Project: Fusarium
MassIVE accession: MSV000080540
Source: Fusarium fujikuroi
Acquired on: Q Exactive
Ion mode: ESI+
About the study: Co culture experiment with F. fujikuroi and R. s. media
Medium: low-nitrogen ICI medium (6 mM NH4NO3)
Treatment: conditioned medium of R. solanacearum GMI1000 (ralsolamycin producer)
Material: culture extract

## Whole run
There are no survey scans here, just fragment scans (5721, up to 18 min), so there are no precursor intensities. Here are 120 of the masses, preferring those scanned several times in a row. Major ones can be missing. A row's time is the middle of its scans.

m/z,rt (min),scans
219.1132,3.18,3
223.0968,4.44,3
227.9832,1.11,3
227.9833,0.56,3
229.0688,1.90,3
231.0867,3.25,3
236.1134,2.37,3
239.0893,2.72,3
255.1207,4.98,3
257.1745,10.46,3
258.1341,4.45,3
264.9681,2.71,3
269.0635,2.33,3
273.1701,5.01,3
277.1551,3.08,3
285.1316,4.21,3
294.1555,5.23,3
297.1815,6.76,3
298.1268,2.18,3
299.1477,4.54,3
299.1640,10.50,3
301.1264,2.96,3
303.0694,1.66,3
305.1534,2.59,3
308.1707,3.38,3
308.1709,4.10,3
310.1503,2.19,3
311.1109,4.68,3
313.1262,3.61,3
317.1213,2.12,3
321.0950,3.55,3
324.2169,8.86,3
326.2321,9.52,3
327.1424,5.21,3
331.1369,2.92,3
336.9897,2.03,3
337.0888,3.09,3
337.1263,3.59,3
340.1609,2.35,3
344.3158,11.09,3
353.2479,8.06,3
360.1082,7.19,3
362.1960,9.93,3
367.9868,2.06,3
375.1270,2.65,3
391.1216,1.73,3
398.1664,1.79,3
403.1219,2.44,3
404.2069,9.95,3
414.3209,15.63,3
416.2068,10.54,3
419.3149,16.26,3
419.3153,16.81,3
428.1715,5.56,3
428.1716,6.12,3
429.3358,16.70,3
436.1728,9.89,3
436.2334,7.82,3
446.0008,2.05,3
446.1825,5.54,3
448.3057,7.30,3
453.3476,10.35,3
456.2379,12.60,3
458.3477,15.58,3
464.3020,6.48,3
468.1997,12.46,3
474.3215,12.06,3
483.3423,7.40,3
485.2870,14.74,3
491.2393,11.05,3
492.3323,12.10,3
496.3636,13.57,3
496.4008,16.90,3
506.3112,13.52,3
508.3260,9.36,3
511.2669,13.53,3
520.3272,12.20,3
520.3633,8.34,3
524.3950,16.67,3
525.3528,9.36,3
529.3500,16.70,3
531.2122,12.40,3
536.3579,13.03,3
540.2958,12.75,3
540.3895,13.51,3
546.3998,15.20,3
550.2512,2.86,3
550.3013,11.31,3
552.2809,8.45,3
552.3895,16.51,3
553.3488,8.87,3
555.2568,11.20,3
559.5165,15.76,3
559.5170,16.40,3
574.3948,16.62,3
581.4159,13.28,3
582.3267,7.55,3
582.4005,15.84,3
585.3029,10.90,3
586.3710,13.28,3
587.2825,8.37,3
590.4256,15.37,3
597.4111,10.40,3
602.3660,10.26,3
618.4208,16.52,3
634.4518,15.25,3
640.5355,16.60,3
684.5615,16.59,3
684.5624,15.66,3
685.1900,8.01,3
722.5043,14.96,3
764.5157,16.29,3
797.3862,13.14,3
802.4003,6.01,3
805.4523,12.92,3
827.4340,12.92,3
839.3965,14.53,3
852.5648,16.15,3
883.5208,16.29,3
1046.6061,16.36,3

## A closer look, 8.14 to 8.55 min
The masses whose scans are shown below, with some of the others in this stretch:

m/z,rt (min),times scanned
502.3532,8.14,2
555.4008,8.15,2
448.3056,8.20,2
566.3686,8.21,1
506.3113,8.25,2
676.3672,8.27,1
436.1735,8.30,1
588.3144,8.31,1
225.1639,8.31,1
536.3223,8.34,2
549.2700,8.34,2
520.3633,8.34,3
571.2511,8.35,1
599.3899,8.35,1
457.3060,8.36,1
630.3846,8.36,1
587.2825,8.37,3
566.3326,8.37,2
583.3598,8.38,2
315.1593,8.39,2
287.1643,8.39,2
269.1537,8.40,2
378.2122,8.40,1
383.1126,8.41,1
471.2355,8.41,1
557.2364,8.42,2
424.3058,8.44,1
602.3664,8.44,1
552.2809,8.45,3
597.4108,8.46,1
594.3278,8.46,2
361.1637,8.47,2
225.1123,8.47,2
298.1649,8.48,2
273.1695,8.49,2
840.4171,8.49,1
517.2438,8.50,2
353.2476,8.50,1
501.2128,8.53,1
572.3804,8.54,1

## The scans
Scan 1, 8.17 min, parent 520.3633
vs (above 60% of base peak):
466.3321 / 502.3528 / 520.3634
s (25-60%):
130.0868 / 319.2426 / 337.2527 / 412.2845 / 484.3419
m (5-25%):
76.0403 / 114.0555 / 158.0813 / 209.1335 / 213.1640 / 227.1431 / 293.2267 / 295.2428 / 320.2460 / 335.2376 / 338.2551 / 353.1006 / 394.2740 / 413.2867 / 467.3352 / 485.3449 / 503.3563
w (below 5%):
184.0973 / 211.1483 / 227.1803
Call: Tentative composition C30H50NO6+. This ion alone may not settle the call. (p = 0.83).
Assigned peaks: 76.0403 C2H6NO2+ | 114.0555 C5H8NO2+ | 130.0868 C6H12NO2+ | 158.0813 C7H12NO3+ | 184.0973 C9H14NO3+ | 209.1335 C16H17+ | 211.1483 C16H19+ | 213.1640 C16H21+ | 227.1431 C16H19O+ | 227.1803 C17H23+ | 295.2428 C22H31+ | 394.2740 C23H38O5+• | 412.2845 C23H40O6+• | 466.3321 C30H44NO3+ (loss of 3 H2O) | 484.3419 C30H46NO4+ (loss of 2 H2O) | 502.3528 C30H48NO5+ (loss of H2O) | 520.3634 C30H50NO6+ (precursor)

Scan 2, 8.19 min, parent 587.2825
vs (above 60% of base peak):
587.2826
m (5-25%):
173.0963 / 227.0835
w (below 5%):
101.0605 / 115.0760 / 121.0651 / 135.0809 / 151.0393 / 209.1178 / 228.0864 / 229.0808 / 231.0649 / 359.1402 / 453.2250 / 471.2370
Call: C30H44NaO10+; most likely C30H44O10 as [M+Na]+. No structure assigned. (p = 0.88). Likely class: Benzene and substituted derivatives. This ion alone may not settle the call.
Assigned peaks: 101.0605 C5H9O2+ | 115.0760 C6H11O2+ | 121.0651 C8H9O+ | 135.0809 C9H11O+ | 151.0393 C8H7O3+ | 173.0963 C12H13O+ | 209.1178 C12H17O3+ | 231.0649 C13H11O4+ | 453.2250 C25H34NaO6+ (loss of C5H10O4) | 587.2826 C30H44NaO10+ (precursor)

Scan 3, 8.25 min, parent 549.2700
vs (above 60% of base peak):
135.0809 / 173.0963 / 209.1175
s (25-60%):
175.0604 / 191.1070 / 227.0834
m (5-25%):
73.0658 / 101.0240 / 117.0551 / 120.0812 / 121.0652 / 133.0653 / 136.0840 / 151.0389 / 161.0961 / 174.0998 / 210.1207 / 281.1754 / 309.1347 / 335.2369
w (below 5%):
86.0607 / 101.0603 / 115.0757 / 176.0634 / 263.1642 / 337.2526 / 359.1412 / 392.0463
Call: By mass alone: 135.0809 C9H11O+, 121.0652 C8H9O+, 120.0812 C8H10N+, 117.0551 C5H9O3+, 101.0240 C4H5O3+, 73.0658 C4H9O+.

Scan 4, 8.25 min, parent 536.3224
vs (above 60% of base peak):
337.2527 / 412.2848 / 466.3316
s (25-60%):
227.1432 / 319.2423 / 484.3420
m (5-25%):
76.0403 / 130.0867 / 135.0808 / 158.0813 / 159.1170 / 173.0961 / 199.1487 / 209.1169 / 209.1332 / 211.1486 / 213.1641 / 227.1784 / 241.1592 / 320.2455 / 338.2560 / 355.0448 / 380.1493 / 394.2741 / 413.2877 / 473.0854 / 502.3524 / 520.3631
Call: By mass alone: 159.1170 C12H15+, 135.0808 C9H11O+, 130.0867 C6H12NO2+, 76.0403 C2H6NO2+.

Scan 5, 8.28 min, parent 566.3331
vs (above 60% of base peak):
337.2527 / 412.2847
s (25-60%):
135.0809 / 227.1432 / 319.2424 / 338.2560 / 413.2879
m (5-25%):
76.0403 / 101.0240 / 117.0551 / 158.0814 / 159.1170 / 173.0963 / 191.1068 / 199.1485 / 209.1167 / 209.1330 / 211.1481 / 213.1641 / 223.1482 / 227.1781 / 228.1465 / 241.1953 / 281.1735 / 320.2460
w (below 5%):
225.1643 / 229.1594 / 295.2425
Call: Likely CC(CCC(=O)NCC(=O)O)C1CCC2C3C(O)CC4CC(OC(=O)CCC(=O)O)CCC4(C)C3CC(O)C12C (C30H47NO9, [M+H]+). (p = 0.71). Likely class: Steroids and steroid derivatives.
Assigned peaks: 76.0403 C2H6NO2+ | 101.0240 C4H5O3+ (*C(=O)CCC(=O)O) | 117.0551 C5H9O3+ | 135.0809 C9H11O+ | 158.0814 C7H12NO3+ (*C(C)CCC(=O)NCC(=O)O) | 159.1170 C12H15+ | 173.0963 C12H13O+ | 191.1068 C12H15O2+ | 199.1485 C15H19+ | 209.1330 C16H17+ | 211.1481 C16H19+ | 213.1641 C16H21+ | 223.1482 C17H19+ | 225.1643 C17H21+ | 227.1432 C16H19O+ | 229.1594 C16H21O+ | 241.1953 C18H25+ | 295.2425 C22H31+ | 337.2527 C24H33O+ | 412.2847 C26H38NO3+ (loss of C4H10O6)
Ranked candidates for C30H47NO9 [M+H]+: CC(CCC(=O)NCC(=O)O)C1CCC2C3C(O)CC4CC(OC(=O)CCC(=O)O)CCC4(C)C3CC(O)C12C (0.71) | not listed (0.29)

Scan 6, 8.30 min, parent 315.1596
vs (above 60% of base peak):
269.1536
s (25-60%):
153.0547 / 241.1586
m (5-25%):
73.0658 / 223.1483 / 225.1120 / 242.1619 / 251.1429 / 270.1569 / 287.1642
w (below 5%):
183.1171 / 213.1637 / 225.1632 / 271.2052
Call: C19H23O4+; most likely C19H22O4 as [M+H]+. No structure assigned. (p = 0.88).
Assigned peaks: 73.0658 C4H9O+ | 153.0547 C8H9O3+ (loss of C11H14O) | 213.1637 C16H21+ (loss of C3H2O4) | 223.1483 C17H19+ (loss of C2H4O4) | 225.1120 C12H17O4+ (loss of C7H6) | 241.1586 C17H21O+ (loss of C2H2O3) | 251.1429 C18H19O+ (loss of CH2O2 + H2O) | 269.1536 C18H21O2+ (loss of CH2O2) | 287.1642 C18H23O3+ (loss of CO)
Ranked candidates for C19H22O4 [M+H]+: C=C(C)C1OC(=O)C=C2C1=CC1OC(=O)C3(C)CCCC2(C)C13 (0.11) | Gibberellin A120, C=C1CC23CC1CCC2C12C=CCC(C)(C(=O)O1)C2C3C(=O)O (0.04) | not listed (0.85)

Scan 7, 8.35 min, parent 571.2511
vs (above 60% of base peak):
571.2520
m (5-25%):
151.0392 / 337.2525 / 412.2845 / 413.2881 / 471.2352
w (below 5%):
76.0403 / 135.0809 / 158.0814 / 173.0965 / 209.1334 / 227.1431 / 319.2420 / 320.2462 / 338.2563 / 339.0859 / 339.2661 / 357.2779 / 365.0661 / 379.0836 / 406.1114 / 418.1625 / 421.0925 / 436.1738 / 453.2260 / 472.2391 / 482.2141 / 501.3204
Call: By mass alone: 135.0809 C9H11O+, 76.0403 C2H6NO2+. Tentative formulas, best first: C25H40N4O9P+ 0.09.

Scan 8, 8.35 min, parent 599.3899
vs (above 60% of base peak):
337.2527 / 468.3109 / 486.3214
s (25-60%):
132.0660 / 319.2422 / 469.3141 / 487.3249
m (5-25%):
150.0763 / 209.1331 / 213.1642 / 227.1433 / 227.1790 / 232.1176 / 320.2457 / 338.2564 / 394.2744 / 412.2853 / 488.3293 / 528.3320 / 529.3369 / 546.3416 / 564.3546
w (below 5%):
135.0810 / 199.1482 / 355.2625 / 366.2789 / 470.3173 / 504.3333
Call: C31H55N2O9+; most likely C31H51NO9 as [M+NH4]+. No structure assigned. (p = 0.91). Likely class: Steroids and steroid derivatives.
Assigned peaks: 132.0660 C5H10NO3+ | 150.0763 C5H12NO4+ | 209.1331 C16H17+ | 213.1642 C16H21+ | 227.1433 C16H19O+ | 227.1790 C17H23+ | 232.1176 C10H18NO5+ | 319.2422 C24H31+ | 468.3109 C29H42NO4+ | 486.3214 C29H44NO5+ | 528.3320 C31H46NO6+ | 546.3416 C31H48NO7+ (loss of 2 H2O + NH3) | 564.3546 C31H50NO8+ (loss of H2O + NH3)
Ranked candidates for C31H51NO9 [M+NH4]+: CC(=O)OC1CCC2(C)C(C1)CC(O)C1C2CC(O)C2(C)C(C(C)CCC(=O)NCC(=O)OCC(O)CO)CCC12 (in silico) (0.06) | CC(=O)OC1CC2CC(O)CCC2(C)C2CC(O)C3(C)C(C(C)CCC(=O)NCC(=O)OCC(O)CO)CCC3C12 (in silico) (0.05) | not listed (0.89)

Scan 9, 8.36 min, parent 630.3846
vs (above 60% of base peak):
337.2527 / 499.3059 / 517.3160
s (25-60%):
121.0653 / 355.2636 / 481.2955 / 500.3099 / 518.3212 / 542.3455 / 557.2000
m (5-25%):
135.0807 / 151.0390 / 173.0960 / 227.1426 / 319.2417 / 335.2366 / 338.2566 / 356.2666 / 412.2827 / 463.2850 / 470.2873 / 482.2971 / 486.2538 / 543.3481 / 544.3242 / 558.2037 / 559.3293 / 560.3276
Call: Tentative composition C32H56NO11+. (p = 0.60).
Assigned peaks: 121.0653 C8H9O+ | 135.0807 C9H11O+ | 151.0390 C8H7O3+ | 173.0960 C12H13O+ | 227.1426 C16H19O+ | 319.2417 C24H31+ | 335.2366 C24H31O+ | 337.2527 C24H33O+ | 412.2827 C23H40O6+• | 470.2873 C25H42O8+• | 481.2955 C30H41O5+ | 499.3059 C30H43O6+ | 517.3160 C30H45O7+ | 542.3455 C29H50O9+• | 544.3242 C28H48O10+• | 559.3293 C32H47O8+

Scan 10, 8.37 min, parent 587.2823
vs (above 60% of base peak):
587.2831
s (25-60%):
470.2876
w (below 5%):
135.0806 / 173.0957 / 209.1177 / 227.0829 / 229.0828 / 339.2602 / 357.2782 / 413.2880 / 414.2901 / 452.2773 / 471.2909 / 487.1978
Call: Tentative composition C30H44NaO10+. (p = 0.54).
Assigned peaks: 135.0806 C9H11O+ | 173.0957 C12H13O+ | 470.2876 C25H42O8+• | 587.2831 C30H44NaO10+ (precursor)

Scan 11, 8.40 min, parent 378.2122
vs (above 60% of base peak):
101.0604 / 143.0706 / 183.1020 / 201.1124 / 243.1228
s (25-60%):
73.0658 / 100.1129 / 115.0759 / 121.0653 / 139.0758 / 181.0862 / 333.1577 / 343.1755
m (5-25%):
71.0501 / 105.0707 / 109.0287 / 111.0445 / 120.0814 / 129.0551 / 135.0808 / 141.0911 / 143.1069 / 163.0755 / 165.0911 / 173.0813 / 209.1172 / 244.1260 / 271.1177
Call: The ion is C17H32NO8+. (p = 0.94).
Assigned peaks: 71.0501 C4H7O+ | 73.0658 C4H9O+ | 101.0604 C5H9O2+ | 105.0707 C8H9+ | 109.0287 C6H5O2+ | 111.0445 C6H7O2+ | 115.0759 C6H11O2+ | 121.0653 C8H9O+ | 129.0551 C6H9O3+ | 135.0808 C9H11O+ | 139.0758 C8H11O2+ | 141.0911 C8H13O2+ | 143.0706 C7H11O3+ | 143.1069 C8H15O2+ | 163.0755 C10H11O2+ | 165.0911 C10H13O2+ | 173.0813 C8H13O4+ | 181.0862 C10H13O3+ | 183.1020 C10H15O3+ (loss of C7H17NO5) | 201.1124 C10H17O4+ (loss of C7H15NO4) | 243.1228 C12H19O5+ (loss of C5H13NO3) | 343.1755 C17H27O7+ (loss of H2O + NH3)

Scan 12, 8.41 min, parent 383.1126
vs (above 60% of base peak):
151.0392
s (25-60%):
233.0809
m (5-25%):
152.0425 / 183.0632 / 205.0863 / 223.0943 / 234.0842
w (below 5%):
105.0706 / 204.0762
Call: C21H19O7+; most likely C21H18O7 as [M+H]+. No structure assigned. (p = 0.87).
Assigned peaks: 151.0392 C8H7O3+ | 205.0863 C12H13O3+ (loss of C9H6O4) | 233.0809 C13H13O4+ (loss of C8H6O3)
Ranked candidates: mitorubrin, CC=CC1=CC2=CC(=O)C(C)(OC(=O)c3c(C)cc(O)cc3O)C(=O)C2=CO1 as [M+H]+ (0.32) | Talaraculone F, Cc1cc(O)cc(O)c1C(=O)OC1C2=COC(C=CCO)=CC2=CC(=O)C1(C)O as [M+H-H2O]+ (0.06) | Purpurquinone C, CC=CC1=CC2=CC(=O)C(C)(OC(=O)c3c(C)cc(O)cc3O)C(=O)C2(O)CO1 as [M+H-H2O]+ (0.05) | not listed (0.57)

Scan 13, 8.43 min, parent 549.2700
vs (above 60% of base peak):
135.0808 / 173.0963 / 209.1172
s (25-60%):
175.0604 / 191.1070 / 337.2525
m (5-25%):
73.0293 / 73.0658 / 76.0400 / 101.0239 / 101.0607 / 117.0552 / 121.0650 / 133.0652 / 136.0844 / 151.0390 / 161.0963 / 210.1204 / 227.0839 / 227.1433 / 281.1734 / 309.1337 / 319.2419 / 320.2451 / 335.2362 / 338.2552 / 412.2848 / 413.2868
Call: By mass alone: 135.0808 C9H11O+, 117.0552 C5H9O3+, 101.0607 C5H9O2+, 101.0239 C4H5O3+, 76.0400 C2H6NO2+, 73.0658 C4H9O+, 73.0293 C3H5O2+.

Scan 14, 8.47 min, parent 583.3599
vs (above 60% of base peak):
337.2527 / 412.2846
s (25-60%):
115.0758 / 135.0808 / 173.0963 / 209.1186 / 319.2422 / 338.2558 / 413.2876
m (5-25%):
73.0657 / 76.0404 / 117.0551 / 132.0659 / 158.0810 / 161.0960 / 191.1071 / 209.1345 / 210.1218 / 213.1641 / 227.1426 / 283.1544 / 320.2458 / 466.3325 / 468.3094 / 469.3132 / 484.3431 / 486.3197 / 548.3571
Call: Appears at about the same time as scan 5, and the two masses fit one molecule, C30H47NO9, as [M+H]+ there and [M+NH4]+ here. [M+NH4]+ of C30H47NO9; best candidate, uncertain: CC(CCC(=O)NCC(=O)O)C1CCC2C3C(O)CC4CC(OC(=O)CCC(=O)O)CCC4(C)C3CC(O)C12C. (p = 0.53). Likely class: Steroids and steroid derivatives.
Assigned peaks: 73.0657 C4H9O+ | 76.0404 C2H6NO2+ | 115.0758 C6H11O2+ | 117.0551 C5H9O3+ | 132.0659 C5H10NO3+ | 135.0808 C9H11O+ | 158.0810 C7H12NO3+ | 161.0960 C11H13O+ | 173.0963 C12H13O+ | 191.1071 C12H15O2+ | 209.1186 C12H17O3+ | 213.1641 C16H21+ | 227.1426 C16H19O+ | 283.1544 C15H23O5+ | 319.2422 C24H31+ | 412.2846 C23H40O6+• | 468.3094 C26H44O7+• | 486.3197 C26H46O8+•
Ranked candidates for C30H47NO9 [M+NH4]+: CC(CCC(=O)NCC(=O)O)C1CCC2C3C(O)CC4CC(OC(=O)CCC(=O)O)CCC4(C)C3CC(O)C12C (0.53) | CC(CCC(=O)NCC(=O)O)C1CCC2C3C(O)CC4CC(O)CCC4(C)C3CC(OC(=O)CCC(=O)O)C12C (in silico) (0.03) | not listed (0.44)

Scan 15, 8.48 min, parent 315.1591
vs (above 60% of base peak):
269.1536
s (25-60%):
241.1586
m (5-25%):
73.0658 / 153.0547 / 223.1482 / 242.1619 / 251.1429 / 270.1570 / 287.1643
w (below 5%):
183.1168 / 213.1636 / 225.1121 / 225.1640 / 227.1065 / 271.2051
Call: C19H23O4+; most likely C19H22O4 as [M+H]+. No structure assigned. (p = 0.89).
Assigned peaks: 73.0658 C4H9O+ | 153.0547 C8H9O3+ (loss of C11H14O) | 213.1636 C16H21+ (loss of C3H2O4) | 223.1482 C17H19+ (loss of C2H4O4) | 225.1121 C12H17O4+ (loss of C7H6) | 241.1586 C17H21O+ (loss of C2H2O3) | 251.1429 C18H19O+ (loss of CH2O2 + H2O) | 269.1536 C18H21O2+ (loss of CH2O2) | 287.1643 C18H23O3+ (loss of CO)
Ranked candidates for C19H22O4 [M+H]+: C=C(C)C1OC(=O)C=C2C1=CC1OC(=O)C3(C)CCCC2(C)C13 (0.12) | Gibberellin A120, C=C1CC23CC1CCC2C12C=CCC(C)(C(=O)O1)C2C3C(=O)O (0.04) | not listed (0.84)

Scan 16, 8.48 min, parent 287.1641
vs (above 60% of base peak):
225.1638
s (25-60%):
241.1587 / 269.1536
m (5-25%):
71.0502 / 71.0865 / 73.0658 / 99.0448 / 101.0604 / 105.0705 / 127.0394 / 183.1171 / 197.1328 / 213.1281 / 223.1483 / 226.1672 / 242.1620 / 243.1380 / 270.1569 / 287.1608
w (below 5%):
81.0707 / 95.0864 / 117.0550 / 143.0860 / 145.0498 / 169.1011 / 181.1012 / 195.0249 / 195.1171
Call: The ion is C18H23O3+. (p = 0.99).
Assigned peaks: 71.0502 C4H7O+ | 71.0865 C5H11+ | 73.0658 C4H9O+ | 81.0707 C6H9+ | 99.0448 C5H7O2+ (loss of C13H16O) | 101.0604 C5H9O2+ (loss of C13H14O) | 105.0705 C8H9+ (loss of C10H14O3) | 127.0394 C6H7O3+ (loss of C12H16) | 143.0860 C11H11+ (loss of C7H12O3) | 181.1012 C14H13+ (loss of C4H10O3) | 183.1171 C14H15+ (loss of C4H8O3) | 195.1171 C15H15+ (loss of C3H8O3) | 197.1328 C15H17+ (loss of C3H6O3) | 213.1281 C15H17O+ (loss of C3H6O2) | 223.1483 C17H19+ (loss of CH2O2 + H2O) | 225.1638 C17H21+ (loss of CH2O3) | 241.1587 C17H21O+ (loss of CH2O2) | 243.1380 C16H19O2+ (loss of C2H4O) | 269.1536 C18H21O2+ (loss of H2O)

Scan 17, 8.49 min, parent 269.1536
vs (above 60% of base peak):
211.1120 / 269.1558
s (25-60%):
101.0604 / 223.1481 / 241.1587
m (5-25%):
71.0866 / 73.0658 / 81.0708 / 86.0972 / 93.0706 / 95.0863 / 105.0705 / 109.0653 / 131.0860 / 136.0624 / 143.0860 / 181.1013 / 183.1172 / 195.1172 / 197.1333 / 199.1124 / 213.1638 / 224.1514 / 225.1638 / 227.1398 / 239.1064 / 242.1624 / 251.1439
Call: Formula only (level 4): ion C18H21O2+; adduct uncertain.
Assigned peaks: 71.0866 C5H11+ (loss of C13H10O2) | 73.0658 C4H9O+ (loss of C14H12O) | 81.0708 C6H9+ (loss of C12H12O2) | 93.0706 C7H9+ (loss of C11H12O2) | 95.0863 C7H11+ (loss of C11H10O2) | 101.0604 C5H9O2+ (loss of C13H12) | 105.0705 C8H9+ (loss of C10H12O2) | 109.0653 C7H9O+ (loss of C11H12O) | 131.0860 C10H11+ (loss of C8H10O2) | 143.0860 C11H11+ (loss of C7H10O2) | 181.1013 C14H13+ (loss of C4H8O2) | 183.1172 C14H15+ (loss of C4H6O2) | 195.1172 C15H15+ (loss of C3H6O2) | 197.1333 C15H17+ (loss of C3H4O2) | 199.1124 C14H15O+ (loss of C4H6O) | 211.1120 C15H15O+ (loss of C3H6O) | 213.1638 C16H21+ (loss of C2O2) | 223.1481 C17H19+ (loss of CH2O2) | 225.1638 C17H21+ (loss of CO2) | 239.1064 C16H15O2+ (loss of C2H6) | 241.1587 C17H21O+ (loss of CO) | 251.1439 C18H19O+ (loss of H2O) | 269.1558 C18H21O2+ (precursor)

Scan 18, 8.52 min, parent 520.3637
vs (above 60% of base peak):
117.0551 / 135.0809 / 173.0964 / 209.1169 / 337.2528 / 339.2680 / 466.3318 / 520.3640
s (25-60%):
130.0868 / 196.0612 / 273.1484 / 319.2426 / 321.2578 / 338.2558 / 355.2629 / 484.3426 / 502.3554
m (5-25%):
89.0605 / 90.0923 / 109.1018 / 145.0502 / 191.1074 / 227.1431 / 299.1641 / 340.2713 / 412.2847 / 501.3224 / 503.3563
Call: Tentative composition C30H50NO6+. (p = 0.83). Likely class: Steroids and steroid derivatives.
Assigned peaks: 90.0923 C4H12NO+ | 109.1018 C8H13+ | 117.0551 C5H9O3+ | 130.0868 C6H12NO2+ | 135.0809 C9H11O+ | 145.0502 C6H9O4+ | 173.0964 C12H13O+ | 191.1074 C12H15O2+ | 196.0612 C9H10NO4+ | 209.1169 C12H17O3+ | 227.1431 C16H19O+ | 273.1484 C17H21O3+ | 339.2680 C24H35O+ (loss of C6H15NO5) | 355.2629 C24H35O2+ (loss of C6H15NO4) | 412.2847 C23H40O6+• | 466.3318 C30H44NO3+ (loss of 3 H2O) | 484.3426 C30H46NO4+ (loss of 2 H2O) | 502.3554 C30H48NO5+ (loss of H2O) | 520.3640 C30H50NO6+ (precursor)
Ranked candidates for C30H49NO6 [M+H]+: COC1CC(C(=O)O)N(C(=O)CCC(C)C2CCC3C4C(O)CC5CC(O)CCC5(C)C4CCC23C)C1 (0.14) | not listed (0.86)

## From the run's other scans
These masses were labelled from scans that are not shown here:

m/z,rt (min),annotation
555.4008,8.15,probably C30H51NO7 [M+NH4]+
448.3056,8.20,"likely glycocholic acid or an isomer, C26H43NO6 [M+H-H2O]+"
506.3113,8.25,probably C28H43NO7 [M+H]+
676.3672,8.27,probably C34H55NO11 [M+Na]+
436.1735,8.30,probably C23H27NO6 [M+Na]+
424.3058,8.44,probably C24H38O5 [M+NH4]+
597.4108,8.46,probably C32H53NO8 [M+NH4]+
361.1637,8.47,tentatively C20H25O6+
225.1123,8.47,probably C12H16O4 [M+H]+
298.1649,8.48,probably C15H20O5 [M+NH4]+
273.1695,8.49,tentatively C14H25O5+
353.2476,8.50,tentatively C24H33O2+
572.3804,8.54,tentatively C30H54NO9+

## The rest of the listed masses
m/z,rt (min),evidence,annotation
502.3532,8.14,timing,probably [M+H-2H2O]+ of the molecule that gives 555.4008 (C30H51NO7)
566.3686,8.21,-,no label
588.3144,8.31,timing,probably [M+Na]+ of the molecule that gives 566.3326 (C30H47NO9)
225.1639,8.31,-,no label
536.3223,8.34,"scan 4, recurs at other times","no label (perhaps background, or a peak's tail)"
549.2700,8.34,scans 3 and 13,no label
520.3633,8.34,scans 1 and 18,tentatively C30H50NO6+
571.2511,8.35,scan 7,no label
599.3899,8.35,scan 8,probably C31H51NO9 [M+NH4]+
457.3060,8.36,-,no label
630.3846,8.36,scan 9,tentatively C32H56NO11+
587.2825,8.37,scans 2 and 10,probably C30H44O10 [M+Na]+
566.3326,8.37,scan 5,"likely CC(CCC(=O)NCC(=O)O)C1CCC2C3C(O)CC4CC(OC(=O)CCC(=O)O)CCC4(C)C3CC(O)C12C, C30H47NO9 [M+H]+"
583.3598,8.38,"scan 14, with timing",probably [M+NH4]+ of the molecule that gives 566.3326 (C30H47NO9)
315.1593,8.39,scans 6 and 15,probably C19H22O4 [M+H]+
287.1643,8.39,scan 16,C18H23O3+
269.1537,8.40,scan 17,C18H21O2+
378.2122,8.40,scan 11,C17H32NO8+
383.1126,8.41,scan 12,probably C21H18O7 [M+H]+
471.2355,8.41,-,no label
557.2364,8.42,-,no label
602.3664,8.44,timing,probably [M+Na]+ of the molecule that gives 597.4108 (C32H53NO8)
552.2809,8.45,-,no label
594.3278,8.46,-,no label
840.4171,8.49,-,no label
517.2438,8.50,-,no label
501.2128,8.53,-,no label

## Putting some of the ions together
- At 8.15 min, 2 masses probably come from one molecule, C30H51NO7: 555.4008 [M+NH4]+ and 502.3532 [M+H-2H2O]+.
- At 8.37 min, 3 masses probably come from one molecule, likely CC(CCC(=O)NCC(=O)O)C1CCC2C3C(O)CC4CC(OC(=O)CCC(=O)O)CCC4(C)C3CC(O)C12C (C30H47NO9): 566.3326 [M+H]+, 588.3144 [M+Na]+ and 583.3598 [M+NH4]+.
- At 8.46 min, 2 masses probably come from one molecule, C32H53NO8: 597.4108 [M+NH4]+ and 602.3664 [M+Na]+.